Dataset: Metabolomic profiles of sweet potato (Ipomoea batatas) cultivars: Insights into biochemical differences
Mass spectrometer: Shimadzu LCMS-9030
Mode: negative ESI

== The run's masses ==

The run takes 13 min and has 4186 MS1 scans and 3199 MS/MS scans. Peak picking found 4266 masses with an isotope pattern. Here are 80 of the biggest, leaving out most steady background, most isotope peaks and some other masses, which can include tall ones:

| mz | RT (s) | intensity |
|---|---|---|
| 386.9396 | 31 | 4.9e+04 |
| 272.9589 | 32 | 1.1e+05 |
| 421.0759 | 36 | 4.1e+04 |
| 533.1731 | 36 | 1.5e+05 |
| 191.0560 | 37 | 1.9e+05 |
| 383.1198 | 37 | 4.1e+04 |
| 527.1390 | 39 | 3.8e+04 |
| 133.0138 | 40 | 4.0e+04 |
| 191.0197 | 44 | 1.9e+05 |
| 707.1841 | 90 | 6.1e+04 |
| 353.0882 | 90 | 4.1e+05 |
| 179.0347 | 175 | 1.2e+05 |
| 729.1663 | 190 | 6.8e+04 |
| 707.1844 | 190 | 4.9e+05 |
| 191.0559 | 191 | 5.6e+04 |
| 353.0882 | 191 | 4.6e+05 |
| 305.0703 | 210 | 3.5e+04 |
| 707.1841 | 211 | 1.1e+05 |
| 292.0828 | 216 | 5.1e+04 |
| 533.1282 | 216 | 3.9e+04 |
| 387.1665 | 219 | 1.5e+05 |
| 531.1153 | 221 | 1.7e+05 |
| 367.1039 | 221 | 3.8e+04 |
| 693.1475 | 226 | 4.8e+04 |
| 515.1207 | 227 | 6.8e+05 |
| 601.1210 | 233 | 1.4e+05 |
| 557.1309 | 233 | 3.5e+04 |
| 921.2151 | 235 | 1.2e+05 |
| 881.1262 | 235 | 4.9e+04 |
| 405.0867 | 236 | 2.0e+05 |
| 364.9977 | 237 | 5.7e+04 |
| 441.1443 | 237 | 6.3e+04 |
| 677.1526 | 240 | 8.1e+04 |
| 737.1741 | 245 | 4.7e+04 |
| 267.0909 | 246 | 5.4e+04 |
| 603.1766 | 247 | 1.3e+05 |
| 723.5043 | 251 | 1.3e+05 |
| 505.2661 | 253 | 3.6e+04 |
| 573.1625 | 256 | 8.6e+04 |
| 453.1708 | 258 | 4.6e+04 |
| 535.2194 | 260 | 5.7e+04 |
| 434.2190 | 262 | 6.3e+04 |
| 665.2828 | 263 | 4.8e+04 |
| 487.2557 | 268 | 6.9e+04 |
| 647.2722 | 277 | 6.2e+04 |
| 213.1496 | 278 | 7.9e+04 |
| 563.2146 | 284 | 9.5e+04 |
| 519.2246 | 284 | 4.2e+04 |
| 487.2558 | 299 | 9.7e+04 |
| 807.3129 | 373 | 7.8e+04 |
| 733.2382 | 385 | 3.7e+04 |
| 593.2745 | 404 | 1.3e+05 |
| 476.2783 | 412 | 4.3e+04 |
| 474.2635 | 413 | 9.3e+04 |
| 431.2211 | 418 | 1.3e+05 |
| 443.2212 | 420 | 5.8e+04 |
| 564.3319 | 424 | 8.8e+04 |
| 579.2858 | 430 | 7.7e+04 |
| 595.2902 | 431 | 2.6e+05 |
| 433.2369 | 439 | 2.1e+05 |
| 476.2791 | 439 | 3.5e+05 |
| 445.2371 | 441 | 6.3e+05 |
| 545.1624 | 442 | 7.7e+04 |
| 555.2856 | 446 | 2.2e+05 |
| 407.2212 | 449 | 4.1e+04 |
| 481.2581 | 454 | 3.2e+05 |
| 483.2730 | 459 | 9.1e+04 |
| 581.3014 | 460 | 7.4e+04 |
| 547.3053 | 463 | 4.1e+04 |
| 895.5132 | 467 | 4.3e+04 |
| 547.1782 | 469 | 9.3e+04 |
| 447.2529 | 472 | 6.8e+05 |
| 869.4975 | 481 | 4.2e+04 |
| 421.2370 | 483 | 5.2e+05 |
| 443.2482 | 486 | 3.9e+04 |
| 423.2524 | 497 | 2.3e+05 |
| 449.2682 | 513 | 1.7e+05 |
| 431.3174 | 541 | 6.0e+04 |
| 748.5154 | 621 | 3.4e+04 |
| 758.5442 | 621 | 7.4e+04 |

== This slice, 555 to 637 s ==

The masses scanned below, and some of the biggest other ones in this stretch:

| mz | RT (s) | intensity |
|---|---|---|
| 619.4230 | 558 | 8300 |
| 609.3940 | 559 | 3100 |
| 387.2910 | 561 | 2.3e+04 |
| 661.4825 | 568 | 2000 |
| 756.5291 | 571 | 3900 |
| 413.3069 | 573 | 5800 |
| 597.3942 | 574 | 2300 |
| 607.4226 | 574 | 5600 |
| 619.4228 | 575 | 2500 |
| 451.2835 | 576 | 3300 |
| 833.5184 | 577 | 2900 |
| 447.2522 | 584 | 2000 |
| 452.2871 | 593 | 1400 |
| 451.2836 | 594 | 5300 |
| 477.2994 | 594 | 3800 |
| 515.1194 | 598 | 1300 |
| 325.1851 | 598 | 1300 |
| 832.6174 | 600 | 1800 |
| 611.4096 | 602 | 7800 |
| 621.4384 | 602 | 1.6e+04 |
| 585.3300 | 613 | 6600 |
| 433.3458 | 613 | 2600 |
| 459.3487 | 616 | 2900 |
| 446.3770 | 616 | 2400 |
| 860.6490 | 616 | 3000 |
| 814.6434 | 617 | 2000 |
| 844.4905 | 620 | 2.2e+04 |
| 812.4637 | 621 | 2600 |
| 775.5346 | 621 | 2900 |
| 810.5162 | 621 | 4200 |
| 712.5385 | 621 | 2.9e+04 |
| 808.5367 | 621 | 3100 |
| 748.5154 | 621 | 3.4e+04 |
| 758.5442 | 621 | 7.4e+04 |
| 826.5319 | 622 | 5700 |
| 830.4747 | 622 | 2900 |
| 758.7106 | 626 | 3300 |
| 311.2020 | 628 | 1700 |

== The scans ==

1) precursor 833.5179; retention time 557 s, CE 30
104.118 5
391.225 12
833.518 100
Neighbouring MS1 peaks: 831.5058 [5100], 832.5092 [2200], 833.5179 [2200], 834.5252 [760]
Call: Likely the lipid PI 34:2 (C43H79O13P, [M-H]-). This scan alone may not settle the call.

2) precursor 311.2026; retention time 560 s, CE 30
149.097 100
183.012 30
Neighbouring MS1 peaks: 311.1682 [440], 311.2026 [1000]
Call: Likely formula C21H28O2 ([M-H]-, ion C21H27O2-). Likely class: Benzene and substituted derivatives.
Peaks:
- 149.097 C10H13O-
Chance of each structure for C21H28O2 [M-H]-:
- 2-[(3,5-diethyl-2-hydroxyphenyl)methyl]-4,6-diethylphenol, CCc1cc(CC)c(O)c(Cc2cc(CC)cc(CC)c2O)c1 0.10
- Cc1cc(Cc2cc(C)c(C(C)C)cc2O)c(O)cc1C(C)C 0.07
- 2-tert-butyl-6-[(3-tert-butyl-2-hydroxyphenyl)methyl]phenol, CC(C)(C)c1cccc(Cc2cccc(C(C)(C)C)c2O)c1O 0.06
- 4-tert-butyl-2-[(5-tert-butyl-2-hydroxyphenyl)methyl]phenol, CC(C)(C)c1ccc(O)c(Cc2cc(C(C)(C)C)ccc2O)c1 0.06
- none of these 0.71

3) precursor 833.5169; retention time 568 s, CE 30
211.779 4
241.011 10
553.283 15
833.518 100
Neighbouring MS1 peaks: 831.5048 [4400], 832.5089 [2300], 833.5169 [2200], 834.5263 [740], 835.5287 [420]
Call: The ion is C43H78O13P-. This scan alone may not settle the call.

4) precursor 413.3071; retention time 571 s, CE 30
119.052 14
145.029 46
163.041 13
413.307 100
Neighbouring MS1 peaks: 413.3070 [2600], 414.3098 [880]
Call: Likely formula C27H42O3 ([M-H]-, ion C27H41O3-). This scan alone may not settle the call.
Peaks:
- 413.307 C27H41O3- (precursor)
- 145.029 C9H5O2-
Chance of each structure for C27H42O3 [M-H]-:
- [(Z)-octadec-9-enyl] (E)-3-(4-hydroxyphenyl)prop-2-enoate, CCCCCCCCC=CCCCCCCCCOC(=O)C=Cc1ccc(O)cc1 0.33
- none of these 0.67

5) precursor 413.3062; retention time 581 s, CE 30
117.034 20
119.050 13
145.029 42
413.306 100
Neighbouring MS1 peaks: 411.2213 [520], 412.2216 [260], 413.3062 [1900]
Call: Likely formula C27H42O3 ([M-H]-, ion C27H41O3-). Likely class: Cinnamic acids and derivatives.
Peaks:
- 413.306 C27H41O3- (precursor)
- 145.029 C9H5O2-
- 119.050 C8H7O-
- 117.034 C8H5O-
Chance of each structure for C27H42O3 [M-H]-:
- [(Z)-octadec-9-enyl] (E)-3-(4-hydroxyphenyl)prop-2-enoate, CCCCCCCCC=CCCCCCCCCOC(=O)C=Cc1ccc(O)cc1 0.22
- none of these 0.78

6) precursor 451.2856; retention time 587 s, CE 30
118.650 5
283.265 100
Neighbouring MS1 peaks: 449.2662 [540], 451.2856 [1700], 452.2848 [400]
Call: Tentatively CCCCCCCCCCCCCCCCCC(=O)OCC(O)COP(=O)(O)OC or a related isomer (C22H45O7P, [M-H]-). This scan alone may not settle the call.
Peaks:
- 283.265 C18H35O2-

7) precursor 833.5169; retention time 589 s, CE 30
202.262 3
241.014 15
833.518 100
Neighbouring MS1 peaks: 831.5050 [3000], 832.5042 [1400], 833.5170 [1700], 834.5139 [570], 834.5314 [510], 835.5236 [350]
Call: Likely the lipid PI 34:2 (C43H79O13P, [M-H]-). This scan alone may not settle the call.

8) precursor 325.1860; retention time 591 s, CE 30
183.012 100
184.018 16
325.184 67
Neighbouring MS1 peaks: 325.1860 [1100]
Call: Likely formula C18H30O3S ([M-H]-, ion C18H29O3S-).
Peaks:
- 325.184 C18H29O3S- (precursor)
- 183.012 C8H7O3S-
Chance of each structure for C18H30O3S [M-H]-:
- 4-dodecan-3-ylbenzenesulfonic acid, CCCCCCCCCC(CC)c1ccc(S(=O)(=O)O)cc1 0.09
- 4-dodecan-6-ylbenzenesulfonic acid, CCCCCCC(CCCCC)c1ccc(S(=O)(=O)O)cc1 0.09
- 4-dodecan-2-ylbenzenesulfonic acid, CCCCCCCCCCC(C)c1ccc(S(=O)(=O)O)cc1 0.06
- Dodecylbenzenesulfonic acid, CCCCCCCCCCCCc1ccc(S(=O)(=O)O)cc1 0.05
- none of these 0.71

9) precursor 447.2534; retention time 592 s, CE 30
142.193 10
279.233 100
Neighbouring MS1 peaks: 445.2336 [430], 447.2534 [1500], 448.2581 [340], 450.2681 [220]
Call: Tentatively CCCCCC=CCC=CCCCCCCCC(=O)OCC(O)COP(=O)(O)OC or a related isomer (C22H41O7P, [M-H]-). Likely class: Glycerophospholipids. This scan alone may not settle the call.
Peaks:
- 279.233 C18H31O2-

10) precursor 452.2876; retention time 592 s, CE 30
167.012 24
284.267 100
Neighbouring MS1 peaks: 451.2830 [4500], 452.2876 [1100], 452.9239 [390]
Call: The ion is C22H44O7P-. The selected precursor is its M+1 isotope peak.

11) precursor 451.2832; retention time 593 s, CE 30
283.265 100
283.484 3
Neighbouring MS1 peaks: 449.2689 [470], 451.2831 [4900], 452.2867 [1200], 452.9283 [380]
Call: Tentatively CCCCCCCCCCCCCCCCCC(=O)OCC(O)COP(=O)(O)OC or a related isomer (C22H45O7P, [M-H]-). Likely class: Glycerophospholipids. This scan alone may not settle the call.
Peaks:
- 283.265 C18H35O2-

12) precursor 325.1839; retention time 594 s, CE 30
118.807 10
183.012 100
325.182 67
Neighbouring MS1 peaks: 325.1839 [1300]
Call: Likely formula C18H30O3S ([M-H]-, ion C18H29O3S-). Likely class: Benzene and substituted derivatives. This scan alone may not settle the call.
Peaks:
- 325.182 C18H29O3S- (precursor)
- 183.012 C8H7O3S-
Chance of each structure for C18H30O3S [M-H]-:
- 4-dodecan-3-ylbenzenesulfonic acid, CCCCCCCCCC(CC)c1ccc(S(=O)(=O)O)cc1 0.16
- 4-dodecan-6-ylbenzenesulfonic acid, CCCCCCC(CCCCC)c1ccc(S(=O)(=O)O)cc1 0.11
- 4-dodecan-2-ylbenzenesulfonic acid, CCCCCCCCCCC(C)c1ccc(S(=O)(=O)O)cc1 0.06
- Dodecylbenzenesulfonic acid, CCCCCCCCCCCCc1ccc(S(=O)(=O)O)cc1 0.05
- none of these 0.62

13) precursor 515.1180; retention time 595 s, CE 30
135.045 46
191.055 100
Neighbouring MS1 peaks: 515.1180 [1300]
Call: Tentatively Isochlorogenic acid A, O=C(C=Cc1ccc(O)c(O)c1)OC1CC(O)(C(=O)O)CC(OC(=O)C=Cc2ccc(O)c(O)c2)C1O or a related isomer (C25H24O12, [M-H]-). This scan alone may not settle the call.
Peaks:
- 191.055 C7H11O6-
- 135.045 C8H7O2-
Chance of each structure for C25H24O12 [M-H]-:
- Isochlorogenic acid A, O=C(C=Cc1ccc(O)c(O)c1)OC1CC(O)(C(=O)O)CC(OC(=O)C=Cc2ccc(O)c(O)c2)C1O 0.35
- 3,4-di-O-caffeoylquinic acid, O=C(C=Cc1ccc(O)c(O)c1)OC1CC(O)(C(=O)O)CC(O)C1OC(=O)C=Cc1ccc(O)c(O)c1 0.12
- Cynarin, O=C(C=Cc1ccc(O)c(O)c1)OC1CC(OC(=O)C=Cc2ccc(O)c(O)c2)(C(=O)O)CC(O)C1O 0.09
- O=C(C=Cc1ccc(O)c(O)c1)OC1CC(O)(C(=O)O)CC(O)C1OC(=O)C=Cc1cc(O)cc(O)c1 0.05
- 1,4-Dicaffeoylquinic acid, O=C(C=Cc1ccc(O)c(O)c1)OC1C(O)CC(OC(=O)C=Cc2ccc(O)c(O)c2)(C(=O)O)CC1O 0.04
- none of these 0.35

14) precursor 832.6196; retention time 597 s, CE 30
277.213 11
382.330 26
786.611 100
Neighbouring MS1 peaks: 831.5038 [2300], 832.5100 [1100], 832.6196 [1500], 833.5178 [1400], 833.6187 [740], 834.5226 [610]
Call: The ion is C45H86NO12-.
Peaks:
- 786.611 C44H84NO10-
- 382.330 C23H44NO3-

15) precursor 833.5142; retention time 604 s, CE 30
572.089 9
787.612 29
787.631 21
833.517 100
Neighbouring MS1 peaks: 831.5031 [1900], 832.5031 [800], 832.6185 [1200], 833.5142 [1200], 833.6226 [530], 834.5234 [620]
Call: Ion formula probably C43H76O13P-. The selected precursor is its M+2 isotope peak.

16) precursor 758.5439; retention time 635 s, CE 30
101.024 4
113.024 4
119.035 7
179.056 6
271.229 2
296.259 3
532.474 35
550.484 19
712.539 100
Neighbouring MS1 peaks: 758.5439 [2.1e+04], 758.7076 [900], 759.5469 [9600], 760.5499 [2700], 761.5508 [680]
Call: The ion is C41H76NO11-. Likely class: Sphingolipids.
Peaks:
- 712.539 C40H74NO9-
- 550.484 C34H64NO4-
- 532.474 C34H62NO3-
- 179.056 C6H11O6-
- 119.035 C4H7O4-
- 113.024 C5H5O3-
- 101.024 C4H5O3-

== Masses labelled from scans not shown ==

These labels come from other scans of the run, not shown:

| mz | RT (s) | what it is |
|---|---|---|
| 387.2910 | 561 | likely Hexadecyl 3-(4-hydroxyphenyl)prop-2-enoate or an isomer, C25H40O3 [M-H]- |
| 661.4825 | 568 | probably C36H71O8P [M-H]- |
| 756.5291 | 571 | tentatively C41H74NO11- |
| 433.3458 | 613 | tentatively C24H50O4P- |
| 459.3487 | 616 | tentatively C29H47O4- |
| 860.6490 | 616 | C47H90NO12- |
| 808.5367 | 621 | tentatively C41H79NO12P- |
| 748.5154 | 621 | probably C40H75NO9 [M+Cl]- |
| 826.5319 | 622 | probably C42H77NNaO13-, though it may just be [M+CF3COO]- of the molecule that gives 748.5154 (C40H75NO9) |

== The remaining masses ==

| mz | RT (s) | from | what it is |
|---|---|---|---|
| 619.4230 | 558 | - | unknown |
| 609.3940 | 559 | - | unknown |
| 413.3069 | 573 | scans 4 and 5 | probably C27H42O3 [M-H]- |
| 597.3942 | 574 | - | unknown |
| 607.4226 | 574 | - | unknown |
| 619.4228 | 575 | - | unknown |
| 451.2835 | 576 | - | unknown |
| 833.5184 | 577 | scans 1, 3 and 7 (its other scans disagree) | likely PI 34:2, C43H79O13P [M-H]- |
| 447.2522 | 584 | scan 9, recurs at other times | tentatively CCCCCC=CCC=CCCCCCCCC(=O)OCC(O)COP(=O)(O)OC or an isomer, C22H41O7P [M-H]- (perhaps background, or a peak's tail) |
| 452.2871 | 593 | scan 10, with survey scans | probably an isotope peak of 451.2836 |
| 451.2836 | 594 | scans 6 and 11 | tentatively CCCCCCCCCCCCCCCCCC(=O)OCC(O)COP(=O)(O)OC or an isomer, C22H45O7P [M-H]- |
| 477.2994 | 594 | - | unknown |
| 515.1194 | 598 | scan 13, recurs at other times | tentatively Isochlorogenic acid A or an isomer, C25H24O12 [M-H]- (perhaps background, or a peak's tail) |
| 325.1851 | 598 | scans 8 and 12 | probably C18H30O3S [M-H]- |
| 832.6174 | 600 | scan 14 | C45H86NO12- |
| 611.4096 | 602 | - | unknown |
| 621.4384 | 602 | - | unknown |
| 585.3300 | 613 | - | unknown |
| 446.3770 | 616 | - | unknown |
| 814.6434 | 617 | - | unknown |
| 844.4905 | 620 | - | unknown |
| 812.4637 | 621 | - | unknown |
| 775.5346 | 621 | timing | probably [M+NO3]- of the molecule that gives 748.5154 (C40H75NO9) |
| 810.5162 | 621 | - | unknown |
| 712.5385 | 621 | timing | probably [M-H]- of the molecule that gives 748.5154 (C40H75NO9) |
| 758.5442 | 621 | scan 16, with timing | probably [M+HCOO]- of the molecule that gives 748.5154 (C40H75NO9) |
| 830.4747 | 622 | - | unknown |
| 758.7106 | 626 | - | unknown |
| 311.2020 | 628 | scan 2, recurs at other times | probably C21H28O2 [M-H]- (perhaps background, or a peak's tail) |

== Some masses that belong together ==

- At 621 s, 4 masses probably come from one molecule, C40H75NO9: 748.5154 [M+Cl]-, 712.5385 [M-H]-, 758.5442 [M+HCOO]- and 775.5346 [M+NO3]-.